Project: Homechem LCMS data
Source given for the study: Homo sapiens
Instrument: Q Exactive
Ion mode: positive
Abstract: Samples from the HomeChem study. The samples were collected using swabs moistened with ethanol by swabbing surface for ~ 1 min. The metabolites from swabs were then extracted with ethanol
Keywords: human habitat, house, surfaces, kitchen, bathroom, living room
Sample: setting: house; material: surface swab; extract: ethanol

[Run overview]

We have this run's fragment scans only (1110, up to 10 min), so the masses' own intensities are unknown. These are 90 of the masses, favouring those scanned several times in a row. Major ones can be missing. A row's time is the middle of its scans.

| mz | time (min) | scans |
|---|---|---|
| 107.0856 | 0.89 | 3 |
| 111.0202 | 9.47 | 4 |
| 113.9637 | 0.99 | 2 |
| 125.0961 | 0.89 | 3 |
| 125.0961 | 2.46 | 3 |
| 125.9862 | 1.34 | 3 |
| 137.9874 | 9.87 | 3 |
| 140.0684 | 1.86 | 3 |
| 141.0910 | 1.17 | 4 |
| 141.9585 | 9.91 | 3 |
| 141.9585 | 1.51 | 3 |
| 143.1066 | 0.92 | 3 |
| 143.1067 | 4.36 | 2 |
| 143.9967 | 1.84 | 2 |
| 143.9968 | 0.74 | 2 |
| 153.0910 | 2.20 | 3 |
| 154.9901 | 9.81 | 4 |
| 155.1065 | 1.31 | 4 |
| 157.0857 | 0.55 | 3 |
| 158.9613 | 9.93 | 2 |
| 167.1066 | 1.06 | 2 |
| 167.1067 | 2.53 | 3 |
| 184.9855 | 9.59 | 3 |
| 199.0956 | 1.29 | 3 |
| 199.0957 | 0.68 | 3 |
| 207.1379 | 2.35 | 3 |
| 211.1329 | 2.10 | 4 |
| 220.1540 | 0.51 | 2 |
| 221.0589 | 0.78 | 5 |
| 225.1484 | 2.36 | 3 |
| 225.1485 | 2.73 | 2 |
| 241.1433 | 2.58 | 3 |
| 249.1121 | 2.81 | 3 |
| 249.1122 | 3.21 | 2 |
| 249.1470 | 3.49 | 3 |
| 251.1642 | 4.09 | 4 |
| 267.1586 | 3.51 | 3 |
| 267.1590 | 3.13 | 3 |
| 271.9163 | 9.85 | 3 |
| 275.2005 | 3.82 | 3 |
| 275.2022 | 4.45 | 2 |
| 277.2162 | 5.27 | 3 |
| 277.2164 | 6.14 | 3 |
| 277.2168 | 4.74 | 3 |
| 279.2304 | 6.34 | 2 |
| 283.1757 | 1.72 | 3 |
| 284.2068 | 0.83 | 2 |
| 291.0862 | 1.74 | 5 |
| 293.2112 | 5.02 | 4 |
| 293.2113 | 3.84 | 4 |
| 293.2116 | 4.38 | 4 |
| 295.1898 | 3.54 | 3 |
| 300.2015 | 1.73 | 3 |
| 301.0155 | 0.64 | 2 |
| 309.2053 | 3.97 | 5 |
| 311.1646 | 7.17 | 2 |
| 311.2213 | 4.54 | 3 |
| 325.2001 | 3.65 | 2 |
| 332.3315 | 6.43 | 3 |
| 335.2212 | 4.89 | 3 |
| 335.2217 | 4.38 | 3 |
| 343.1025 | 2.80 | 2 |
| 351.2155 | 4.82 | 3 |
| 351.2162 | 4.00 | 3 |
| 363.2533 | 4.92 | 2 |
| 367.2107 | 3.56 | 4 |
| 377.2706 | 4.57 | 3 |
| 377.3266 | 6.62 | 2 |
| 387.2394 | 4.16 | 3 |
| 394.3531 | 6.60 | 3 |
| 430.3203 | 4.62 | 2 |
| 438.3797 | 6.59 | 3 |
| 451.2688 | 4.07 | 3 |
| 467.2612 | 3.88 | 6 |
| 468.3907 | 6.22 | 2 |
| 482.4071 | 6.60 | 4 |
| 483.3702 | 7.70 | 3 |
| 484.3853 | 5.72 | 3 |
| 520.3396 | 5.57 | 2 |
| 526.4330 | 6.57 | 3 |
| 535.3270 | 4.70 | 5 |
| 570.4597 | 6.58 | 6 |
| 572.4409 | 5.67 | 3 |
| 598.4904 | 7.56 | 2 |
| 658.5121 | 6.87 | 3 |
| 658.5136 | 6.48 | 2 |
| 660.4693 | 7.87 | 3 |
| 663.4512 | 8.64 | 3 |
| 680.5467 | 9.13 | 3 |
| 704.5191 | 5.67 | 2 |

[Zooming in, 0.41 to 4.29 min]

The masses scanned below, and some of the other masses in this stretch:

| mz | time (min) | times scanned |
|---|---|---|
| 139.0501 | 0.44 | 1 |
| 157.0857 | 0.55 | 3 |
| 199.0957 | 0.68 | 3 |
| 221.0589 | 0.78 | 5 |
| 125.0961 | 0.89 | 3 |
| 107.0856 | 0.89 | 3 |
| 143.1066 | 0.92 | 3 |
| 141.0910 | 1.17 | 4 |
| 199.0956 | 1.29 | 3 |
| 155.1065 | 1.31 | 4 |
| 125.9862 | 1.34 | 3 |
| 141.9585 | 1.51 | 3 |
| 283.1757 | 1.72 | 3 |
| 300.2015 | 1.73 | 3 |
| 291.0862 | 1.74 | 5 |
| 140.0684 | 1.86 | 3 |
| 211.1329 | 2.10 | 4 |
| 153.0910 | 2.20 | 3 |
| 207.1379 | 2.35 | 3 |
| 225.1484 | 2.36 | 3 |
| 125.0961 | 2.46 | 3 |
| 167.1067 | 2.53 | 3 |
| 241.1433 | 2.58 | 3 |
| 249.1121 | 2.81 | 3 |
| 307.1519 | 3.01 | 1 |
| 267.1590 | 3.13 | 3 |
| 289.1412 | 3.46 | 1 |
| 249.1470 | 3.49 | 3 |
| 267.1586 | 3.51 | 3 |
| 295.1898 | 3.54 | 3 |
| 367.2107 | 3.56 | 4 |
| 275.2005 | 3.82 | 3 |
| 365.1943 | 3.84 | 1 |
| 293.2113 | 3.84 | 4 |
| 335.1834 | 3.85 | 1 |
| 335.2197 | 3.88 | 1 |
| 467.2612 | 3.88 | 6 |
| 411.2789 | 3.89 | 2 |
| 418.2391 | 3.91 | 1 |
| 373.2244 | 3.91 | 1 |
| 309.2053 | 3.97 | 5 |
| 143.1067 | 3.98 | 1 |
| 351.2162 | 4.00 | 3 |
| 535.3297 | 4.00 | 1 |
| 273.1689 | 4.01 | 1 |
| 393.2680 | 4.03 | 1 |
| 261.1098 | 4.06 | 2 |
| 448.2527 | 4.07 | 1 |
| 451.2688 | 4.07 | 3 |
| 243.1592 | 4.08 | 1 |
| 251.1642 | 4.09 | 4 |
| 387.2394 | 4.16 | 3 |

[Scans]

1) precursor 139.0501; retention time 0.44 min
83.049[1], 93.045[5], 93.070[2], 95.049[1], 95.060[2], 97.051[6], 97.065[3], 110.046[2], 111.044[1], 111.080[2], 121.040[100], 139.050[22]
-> Composition C6H7N2O2+; not identified further.
Fragment ions: 93.045 C5H5N2+ | 121.040 C6H5N2O+ | 139.050 precursor

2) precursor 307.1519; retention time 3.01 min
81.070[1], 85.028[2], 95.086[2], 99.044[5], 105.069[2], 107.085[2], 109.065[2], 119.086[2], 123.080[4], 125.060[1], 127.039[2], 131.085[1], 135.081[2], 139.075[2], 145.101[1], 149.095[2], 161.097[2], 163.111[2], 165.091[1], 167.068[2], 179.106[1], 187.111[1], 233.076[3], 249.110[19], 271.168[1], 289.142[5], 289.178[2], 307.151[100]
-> C15H24NaO5+; most likely C15H24O5 as [M+Na]+. No structure assigned.
Fragment ions: 81.070 C6H9+ | 85.028 C4H5O2+ | 95.086 C7H11+ | 99.044 C5H7O2+ | 105.069 C8H9+ | 107.085 C8H11+ | 109.065 C7H9O+ | 119.086 C9H11+ | 123.080 C8H11O+ | 125.060 C7H9O2+ | 127.039 C6H7O3+ | 131.085 C10H11+ | 135.081 C9H11O+ | 139.075 C8H11O2+ | 145.101 C11H13+ | 149.095 C10H13O+ | 161.097 C11H13O+ | 163.111 C11H15O+ | 165.091 C10H13O2+ | 167.068 C7H12NaO3+ | 179.106 C11H15O2+ | 187.111 C13H15O+ | 249.110 C12H18NaO4+ | 289.142 C15H22NaO4+ | 307.151 precursor

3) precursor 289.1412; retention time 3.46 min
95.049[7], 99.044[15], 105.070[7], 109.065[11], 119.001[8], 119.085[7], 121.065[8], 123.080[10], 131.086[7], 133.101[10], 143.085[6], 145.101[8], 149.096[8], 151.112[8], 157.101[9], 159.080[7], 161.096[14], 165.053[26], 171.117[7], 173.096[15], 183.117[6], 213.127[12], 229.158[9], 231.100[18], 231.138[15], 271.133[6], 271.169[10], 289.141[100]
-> Composition C15H22NaO4+; not identified further. This ion alone may not settle the call.
Fragment ions: 95.049 C6H7O+ | 99.044 C5H7O2+ | 105.070 C8H9+ | 109.065 C7H9O+ | 119.085 C9H11+ | 121.065 C8H9O+ | 123.080 C8H11O+ | 131.086 C10H11+ | 133.101 C10H13+ | 143.085 C11H11+ | 145.101 C11H13+ | 149.096 C10H13O+ | 151.112 C10H15O+ | 157.101 C12H13+ | 159.080 C11H11O+ | 161.096 C11H13O+ | 165.053 C7H10NaO3+ | 171.117 C13H15+ | 173.096 C12H13O+ | 183.117 C14H15+ | 213.127 C15H17O+ | 231.100 C12H16NaO3+ | 231.138 C15H19O2+ | 289.141 precursor

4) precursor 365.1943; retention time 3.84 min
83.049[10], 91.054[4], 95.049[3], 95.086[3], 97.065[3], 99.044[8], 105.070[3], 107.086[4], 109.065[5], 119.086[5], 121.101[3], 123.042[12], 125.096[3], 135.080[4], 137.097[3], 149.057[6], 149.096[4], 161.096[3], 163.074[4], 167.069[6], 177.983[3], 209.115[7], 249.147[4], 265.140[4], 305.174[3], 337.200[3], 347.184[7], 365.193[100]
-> Best ion formula, uncertain: C18H30NaO6+.
Fragment ions: 83.049 C5H7O+ | 91.054 C7H7+ | 95.049 C6H7O+ | 95.086 C7H11+ | 97.065 C6H9O+ | 99.044 C5H7O2+ | 105.070 C8H9+ | 107.086 C8H11+ | 109.065 C7H9O+ | 119.086 C9H11+ | 121.101 C9H13+ | 123.042 C5H8NaO2+ | 125.096 C8H13O+ | 135.080 C9H11O+ | 137.097 C9H13O+ | 149.057 C7H10NaO2+ | 149.096 C10H13O+ | 161.096 C11H13O+ | 163.074 C8H12NaO2+ | 167.069 C7H12NaO3+ | 209.115 C10H18NaO3+ | 249.147 C13H22NaO3+ | 265.140 C13H22NaO4+ | 305.174 C18H25O4+ | 347.184 C18H28NaO5+ | 365.193 precursor

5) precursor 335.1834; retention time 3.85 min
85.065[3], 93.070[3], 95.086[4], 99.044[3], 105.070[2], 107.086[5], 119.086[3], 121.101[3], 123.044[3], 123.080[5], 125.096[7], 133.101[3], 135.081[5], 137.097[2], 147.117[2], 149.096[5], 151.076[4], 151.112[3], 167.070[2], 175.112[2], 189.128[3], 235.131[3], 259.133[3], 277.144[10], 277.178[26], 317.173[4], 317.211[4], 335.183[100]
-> C17H28NaO5+; most likely C17H28O5 as [M+Na]+. No structure assigned. This scan alone may not settle the call.
Fragment ions: 85.065 C5H9O+ | 93.070 C7H9+ | 95.086 C7H11+ | 99.044 C5H7O2+ | 105.070 C8H9+ | 107.086 C8H11+ | 119.086 C9H11+ | 121.101 C9H13+ | 123.044 C7H7O2+ | 123.080 C8H11O+ | 125.096 C8H13O+ | 133.101 C10H13+ | 135.081 C9H11O+ | 137.097 C9H13O+ | 147.117 C11H15+ | 149.096 C10H13O+ | 151.076 C9H11O2+ | 151.112 C10H15O+ | 167.070 C9H11O3+ | 175.112 C12H15O+ | 189.128 C13H17O+ | 235.131 C12H20NaO3+ | 277.178 C15H26NaO3+ | 317.173 C17H26NaO4+ | 335.183 precursor

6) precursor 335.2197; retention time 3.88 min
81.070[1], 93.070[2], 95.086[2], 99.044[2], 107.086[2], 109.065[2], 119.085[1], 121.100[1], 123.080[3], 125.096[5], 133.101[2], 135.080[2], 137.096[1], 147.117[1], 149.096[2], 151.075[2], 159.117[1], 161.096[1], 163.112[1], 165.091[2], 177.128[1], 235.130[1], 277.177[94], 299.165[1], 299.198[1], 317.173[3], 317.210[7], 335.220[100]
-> Best ion formula, uncertain: C18H32NaO4+. The call may need more than this one scan.
Fragment ions: 125.096 C8H13O+ | 277.177 C15H26NaO3+ | 317.210 C18H30NaO3+ | 335.220 precursor

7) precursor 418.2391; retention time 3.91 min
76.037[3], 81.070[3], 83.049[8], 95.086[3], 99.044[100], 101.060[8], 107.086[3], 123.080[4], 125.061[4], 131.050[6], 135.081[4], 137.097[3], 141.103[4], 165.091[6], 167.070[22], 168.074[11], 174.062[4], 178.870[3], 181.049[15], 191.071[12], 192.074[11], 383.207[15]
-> Low-mass fragments fit 101.060 C5H9O2+, 99.044 C5H7O2+, 83.049 C5H7O+.

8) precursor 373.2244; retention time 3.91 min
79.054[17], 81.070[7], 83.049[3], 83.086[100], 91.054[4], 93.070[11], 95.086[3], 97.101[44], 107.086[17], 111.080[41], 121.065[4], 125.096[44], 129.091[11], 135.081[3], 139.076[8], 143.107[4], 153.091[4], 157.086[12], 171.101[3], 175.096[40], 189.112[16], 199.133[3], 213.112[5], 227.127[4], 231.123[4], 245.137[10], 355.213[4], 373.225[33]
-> Best ion formula, uncertain: C19H33O7+.
Fragment ions: 79.054 C6H7+ | 81.070 C6H9+ | 83.086 C6H11+ | 93.070 C7H9+ | 97.101 C7H13+ | 107.086 C8H11+ | 111.080 C7H11O+ | 125.096 C8H13O+ | 129.091 C7H13O2+ | 139.076 C8H11O2+ | 157.086 C8H13O3+ | 175.096 C8H15O4+ | 189.112 C9H17O4+ | 213.112 C11H17O4+ | 245.137 C12H21O5+ | 373.225 precursor

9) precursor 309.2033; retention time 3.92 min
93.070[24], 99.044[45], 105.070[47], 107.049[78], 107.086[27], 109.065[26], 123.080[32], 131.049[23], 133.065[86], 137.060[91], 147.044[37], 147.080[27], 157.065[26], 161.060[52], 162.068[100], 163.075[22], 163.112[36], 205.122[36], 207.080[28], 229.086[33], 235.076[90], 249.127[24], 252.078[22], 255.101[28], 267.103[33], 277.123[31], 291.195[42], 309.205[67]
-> Best ion formula, uncertain: C18H29O4+.
Fragment ions: 93.070 C7H9+ | 99.044 C5H7O2+ | 105.070 C8H9+ | 107.049 C7H7O+ | 107.086 C8H11+ | 109.065 C7H9O+ | 123.080 C8H11O+ | 131.049 C9H7O+ | 133.065 C9H9O+ | 137.060 C8H9O2+ | 147.044 C9H7O2+ | 147.080 C10H11O+ | 157.065 C11H9O+ | 161.060 C10H9O2+ | 162.068 C10H10O2+• | 163.075 C10H11O2+ | 163.112 C11H15O+ | 205.122 C13H17O2+ | 291.195 C18H27O3+ | 309.205 precursor

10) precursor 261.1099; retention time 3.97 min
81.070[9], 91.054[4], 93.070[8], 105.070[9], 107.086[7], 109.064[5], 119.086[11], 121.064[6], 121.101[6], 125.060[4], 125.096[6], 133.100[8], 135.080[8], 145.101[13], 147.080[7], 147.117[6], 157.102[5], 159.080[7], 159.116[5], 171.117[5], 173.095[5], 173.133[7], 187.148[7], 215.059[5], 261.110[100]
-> Best ion formula, uncertain: C13H18NaO4+. This scan alone may not settle the call.
Fragment ions: 81.070 C6H9+ | 91.054 C7H7+ | 93.070 C7H9+ | 105.070 C8H9+ | 107.086 C8H11+ | 109.064 C7H9O+ | 119.086 C9H11+ | 121.064 C8H9O+ | 121.101 C9H13+ | 125.060 C7H9O2+ | 125.096 C8H13O+ | 133.100 C10H13+ | 135.080 C9H11O+ | 145.101 C11H13+ | 147.080 C10H11O+ | 147.117 C11H15+ | 157.102 C12H13+ | 159.080 C11H11O+ | 159.116 C12H15+ | 173.095 C12H13O+ | 261.110 precursor

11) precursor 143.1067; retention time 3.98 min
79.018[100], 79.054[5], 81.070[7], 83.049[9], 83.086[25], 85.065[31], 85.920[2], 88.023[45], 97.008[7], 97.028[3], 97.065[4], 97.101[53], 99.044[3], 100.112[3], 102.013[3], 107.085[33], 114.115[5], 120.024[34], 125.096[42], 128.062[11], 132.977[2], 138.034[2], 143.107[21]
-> C8H15O2+; most likely C8H14O2 as [M+H]+. No structure assigned.

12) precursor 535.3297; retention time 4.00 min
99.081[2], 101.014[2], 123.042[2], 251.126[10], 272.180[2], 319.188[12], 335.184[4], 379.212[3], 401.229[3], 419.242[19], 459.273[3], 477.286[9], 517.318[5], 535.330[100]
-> Mass differences fit H2O to 517.318. Low-mass fragments fit 99.081 C6H11O+.

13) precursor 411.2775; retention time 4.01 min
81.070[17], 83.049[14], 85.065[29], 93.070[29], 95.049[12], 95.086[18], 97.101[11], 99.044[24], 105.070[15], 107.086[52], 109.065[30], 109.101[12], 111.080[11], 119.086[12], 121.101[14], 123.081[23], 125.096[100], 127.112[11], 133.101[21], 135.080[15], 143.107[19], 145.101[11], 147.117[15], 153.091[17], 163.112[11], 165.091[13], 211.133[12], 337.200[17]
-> Low-mass fragments fit 163.112 C11H15O+, 147.117 C11H15+, 145.101 C11H13+, 143.107 C8H15O2+, 135.080 C9H11O+, 133.101 C10H13+, 127.112 C8H15O+, 125.096 C8H13O+, 123.081 C8H11O+, 121.101 C9H13+, 119.086 C9H11+, 111.080 C7H11O+, 109.101 C8H13+, 109.065 C7H9O+, 107.086 C8H11+, 105.070 C8H9+, 99.044 C5H7O2+, 97.101 C7H13+, 95.086 C7H11+, 95.049 C6H7O+, 93.070 C7H9+, 85.065 C5H9O+, 83.049 C5H7O+, 81.070 C6H9+. Formula candidates: C22H40N2O3P+ 0.18; C20H43O6S+ 0.11.

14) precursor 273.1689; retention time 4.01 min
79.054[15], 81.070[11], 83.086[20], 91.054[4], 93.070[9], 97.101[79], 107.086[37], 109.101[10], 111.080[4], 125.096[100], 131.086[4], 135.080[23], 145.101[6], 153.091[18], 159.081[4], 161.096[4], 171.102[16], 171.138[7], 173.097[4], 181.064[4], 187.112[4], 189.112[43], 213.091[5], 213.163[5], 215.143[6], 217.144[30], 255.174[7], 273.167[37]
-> C14H25O5+; most likely C14H24O5 as [M+H]+. No structure assigned.
Fragment ions: 79.054 C6H7+ | 81.070 C6H9+ | 83.086 C6H11+ | 93.070 C7H9+ | 97.101 C7H13+ | 107.086 C8H11+ | 109.101 C8H13+ | 111.080 C7H11O+ | 125.096 C8H13O+ | 135.080 C9H11O+ | 145.101 C11H13+ | 153.091 C9H13O2+ | 161.096 C11H13O+ | 171.102 C9H15O3+ | 171.138 C10H19O2+ | 187.112 C13H15O+ | 189.112 C9H17O4+ | 217.144 C11H21O4+ | 273.167 precursor

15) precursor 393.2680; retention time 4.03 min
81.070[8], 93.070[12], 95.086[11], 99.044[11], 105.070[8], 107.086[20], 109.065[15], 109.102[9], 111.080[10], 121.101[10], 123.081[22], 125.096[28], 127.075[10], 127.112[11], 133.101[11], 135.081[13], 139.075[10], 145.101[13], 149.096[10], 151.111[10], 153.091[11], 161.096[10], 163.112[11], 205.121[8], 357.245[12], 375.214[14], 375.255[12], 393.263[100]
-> Formula candidates: C20H41O5S+ 0.71. Top candidate: [M+H]+ of C20H40O5S. If C20H41O5S+: fragment formulas: 375.255 C20H39O4S+, 357.245 C20H37O3S+, 205.121 C13H17O2+, 163.112 C11H15O+, 161.096 C11H13O+, 153.091 C9H13O2+, 151.111 C10H15O+, 149.096 C10H13O+, 145.101 C11H13+, 139.075 C8H11O2+, 135.081 C9H11O+, 133.101 C10H13+, 127.112 C8H15O+, 127.075 C7H11O2+, 125.096 C8H13O+, 123.081 C8H11O+, 121.101 C9H13+, 111.080 C7H11O+, 109.102 C8H13+, 109.065 C7H9O+, 107.086 C8H11+, 105.070 C8H9+, 99.044 C5H7O2+, 95.086 C7H11+, 93.070 C7H9+, 81.070 C6H9+.

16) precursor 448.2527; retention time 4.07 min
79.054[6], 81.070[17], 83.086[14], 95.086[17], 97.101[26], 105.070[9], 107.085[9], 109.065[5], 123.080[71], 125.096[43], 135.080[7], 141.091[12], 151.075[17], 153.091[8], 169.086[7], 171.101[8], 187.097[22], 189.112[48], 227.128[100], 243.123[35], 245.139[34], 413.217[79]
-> Best ion formula, uncertain: C21H38NO9+.
Fragment ions: 79.054 C6H7+ | 81.070 C6H9+ | 83.086 C6H11+ | 95.086 C7H11+ | 97.101 C7H13+ | 105.070 C8H9+ | 107.085 C8H11+ | 109.065 C7H9O+ | 123.080 C8H11O+ | 125.096 C8H13O+ | 135.080 C9H11O+ | 141.091 C8H13O2+ | 151.075 C9H11O2+ | 153.091 C9H13O2+ | 169.086 C9H13O3+ | 171.101 C9H15O3+ | 187.097 C9H15O4+ | 189.112 C9H17O4+ | 227.128 C12H19O4+ | 243.123 C12H19O5+ | 245.139 C12H21O5+ | 413.217 C21H33O8+

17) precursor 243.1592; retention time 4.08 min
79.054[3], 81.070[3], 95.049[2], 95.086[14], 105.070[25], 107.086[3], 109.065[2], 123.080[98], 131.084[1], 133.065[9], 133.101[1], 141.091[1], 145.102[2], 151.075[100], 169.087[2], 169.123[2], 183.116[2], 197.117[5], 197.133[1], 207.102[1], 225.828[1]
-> C13H23O4+; most likely C13H22O4 as [M+H]+. No structure assigned.
Fragment ions: 95.086 C7H11+ | 105.070 C8H9+ | 123.080 C8H11O+ | 133.065 C9H9O+ | 197.117 C11H17O3+

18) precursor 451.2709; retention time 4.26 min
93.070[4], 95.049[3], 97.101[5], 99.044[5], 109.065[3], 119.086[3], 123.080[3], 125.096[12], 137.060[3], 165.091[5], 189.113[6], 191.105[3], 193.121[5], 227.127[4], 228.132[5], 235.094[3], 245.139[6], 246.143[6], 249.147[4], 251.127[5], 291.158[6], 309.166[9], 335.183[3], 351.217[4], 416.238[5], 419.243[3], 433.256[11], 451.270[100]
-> Low-mass fragments fit 137.060 C8H9O2+, 125.096 C8H13O+, 123.080 C8H11O+, 119.086 C9H11+, 109.065 C7H9O+, 99.044 C5H7O2+, 97.101 C7H13+, 95.049 C6H7O+, 93.070 C7H9+.

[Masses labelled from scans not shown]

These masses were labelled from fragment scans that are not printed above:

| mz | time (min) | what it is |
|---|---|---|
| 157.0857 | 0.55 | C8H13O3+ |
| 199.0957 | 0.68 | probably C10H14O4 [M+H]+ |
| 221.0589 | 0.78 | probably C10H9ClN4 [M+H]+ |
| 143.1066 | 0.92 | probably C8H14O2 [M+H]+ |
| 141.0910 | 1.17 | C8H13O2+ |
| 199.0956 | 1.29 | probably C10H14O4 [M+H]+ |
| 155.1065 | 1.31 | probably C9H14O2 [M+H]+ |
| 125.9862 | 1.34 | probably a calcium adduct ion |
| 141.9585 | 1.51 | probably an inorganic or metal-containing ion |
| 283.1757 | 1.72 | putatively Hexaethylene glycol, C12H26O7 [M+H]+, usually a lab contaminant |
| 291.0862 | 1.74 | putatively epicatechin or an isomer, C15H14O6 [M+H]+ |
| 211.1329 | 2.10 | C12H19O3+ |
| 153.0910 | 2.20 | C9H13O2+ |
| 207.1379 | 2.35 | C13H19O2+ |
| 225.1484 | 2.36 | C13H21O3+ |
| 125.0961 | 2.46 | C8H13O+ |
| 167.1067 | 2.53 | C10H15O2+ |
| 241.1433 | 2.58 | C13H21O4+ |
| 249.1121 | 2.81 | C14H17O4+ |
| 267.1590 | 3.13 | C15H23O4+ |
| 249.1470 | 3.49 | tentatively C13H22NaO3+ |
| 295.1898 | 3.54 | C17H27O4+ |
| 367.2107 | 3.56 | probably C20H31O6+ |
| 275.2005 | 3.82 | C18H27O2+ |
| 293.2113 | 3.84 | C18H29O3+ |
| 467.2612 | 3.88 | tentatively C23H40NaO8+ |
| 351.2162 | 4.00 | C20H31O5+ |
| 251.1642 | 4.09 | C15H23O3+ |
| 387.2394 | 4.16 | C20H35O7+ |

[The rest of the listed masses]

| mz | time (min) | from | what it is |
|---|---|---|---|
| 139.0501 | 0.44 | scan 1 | C6H7N2O2+ |
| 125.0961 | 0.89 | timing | probably [M+H-H2O]+ of the molecule that gives 143.1066 (C8H14O2) |
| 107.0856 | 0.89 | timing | probably [M+H-2H2O]+ of the molecule that gives 143.1066 (C8H14O2) |
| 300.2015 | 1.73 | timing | probably [M+NH4]+ of the molecule that gives 283.1757 (putatively Hexaethylene glycol), usually a lab contaminant |
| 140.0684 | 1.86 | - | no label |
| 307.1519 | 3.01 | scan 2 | probably C15H24O5 [M+Na]+ |
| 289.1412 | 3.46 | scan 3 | probably C15H22NaO4+ |
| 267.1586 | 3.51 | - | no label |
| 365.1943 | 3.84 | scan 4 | tentatively C18H30NaO6+ |
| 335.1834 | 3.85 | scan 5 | probably C17H28O5 [M+Na]+ |
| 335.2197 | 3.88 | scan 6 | tentatively C18H32NaO4+ |
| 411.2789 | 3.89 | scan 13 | no label |
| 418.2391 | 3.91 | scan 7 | no label |
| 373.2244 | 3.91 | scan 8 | tentatively C19H33O7+ |
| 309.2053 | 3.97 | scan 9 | tentatively C18H29O4+ |
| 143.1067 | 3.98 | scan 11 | probably C8H14O2 [M+H]+ |
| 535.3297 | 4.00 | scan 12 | no label |
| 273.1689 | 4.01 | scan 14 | probably C14H24O5 [M+H]+ |
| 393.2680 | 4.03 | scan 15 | no label |
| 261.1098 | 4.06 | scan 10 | tentatively C13H18NaO4+ |
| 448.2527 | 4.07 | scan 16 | tentatively C21H38NO9+ |
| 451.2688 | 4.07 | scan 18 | no label |
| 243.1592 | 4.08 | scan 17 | probably C13H22O4 [M+H]+ |

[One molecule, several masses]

- At 0.92 min, 3 masses probably come from one molecule, C8H14O2: 143.1066 [M+H]+, 125.0961 [M+H-H2O]+ and 107.0856 [M+H-2H2O]+.
- At 1.72 min, 2 masses probably come from one molecule, putatively Hexaethylene glycol (C12H26O7), usually a lab contaminant: 283.1757 [M+H]+ and 300.2015 [M+NH4]+.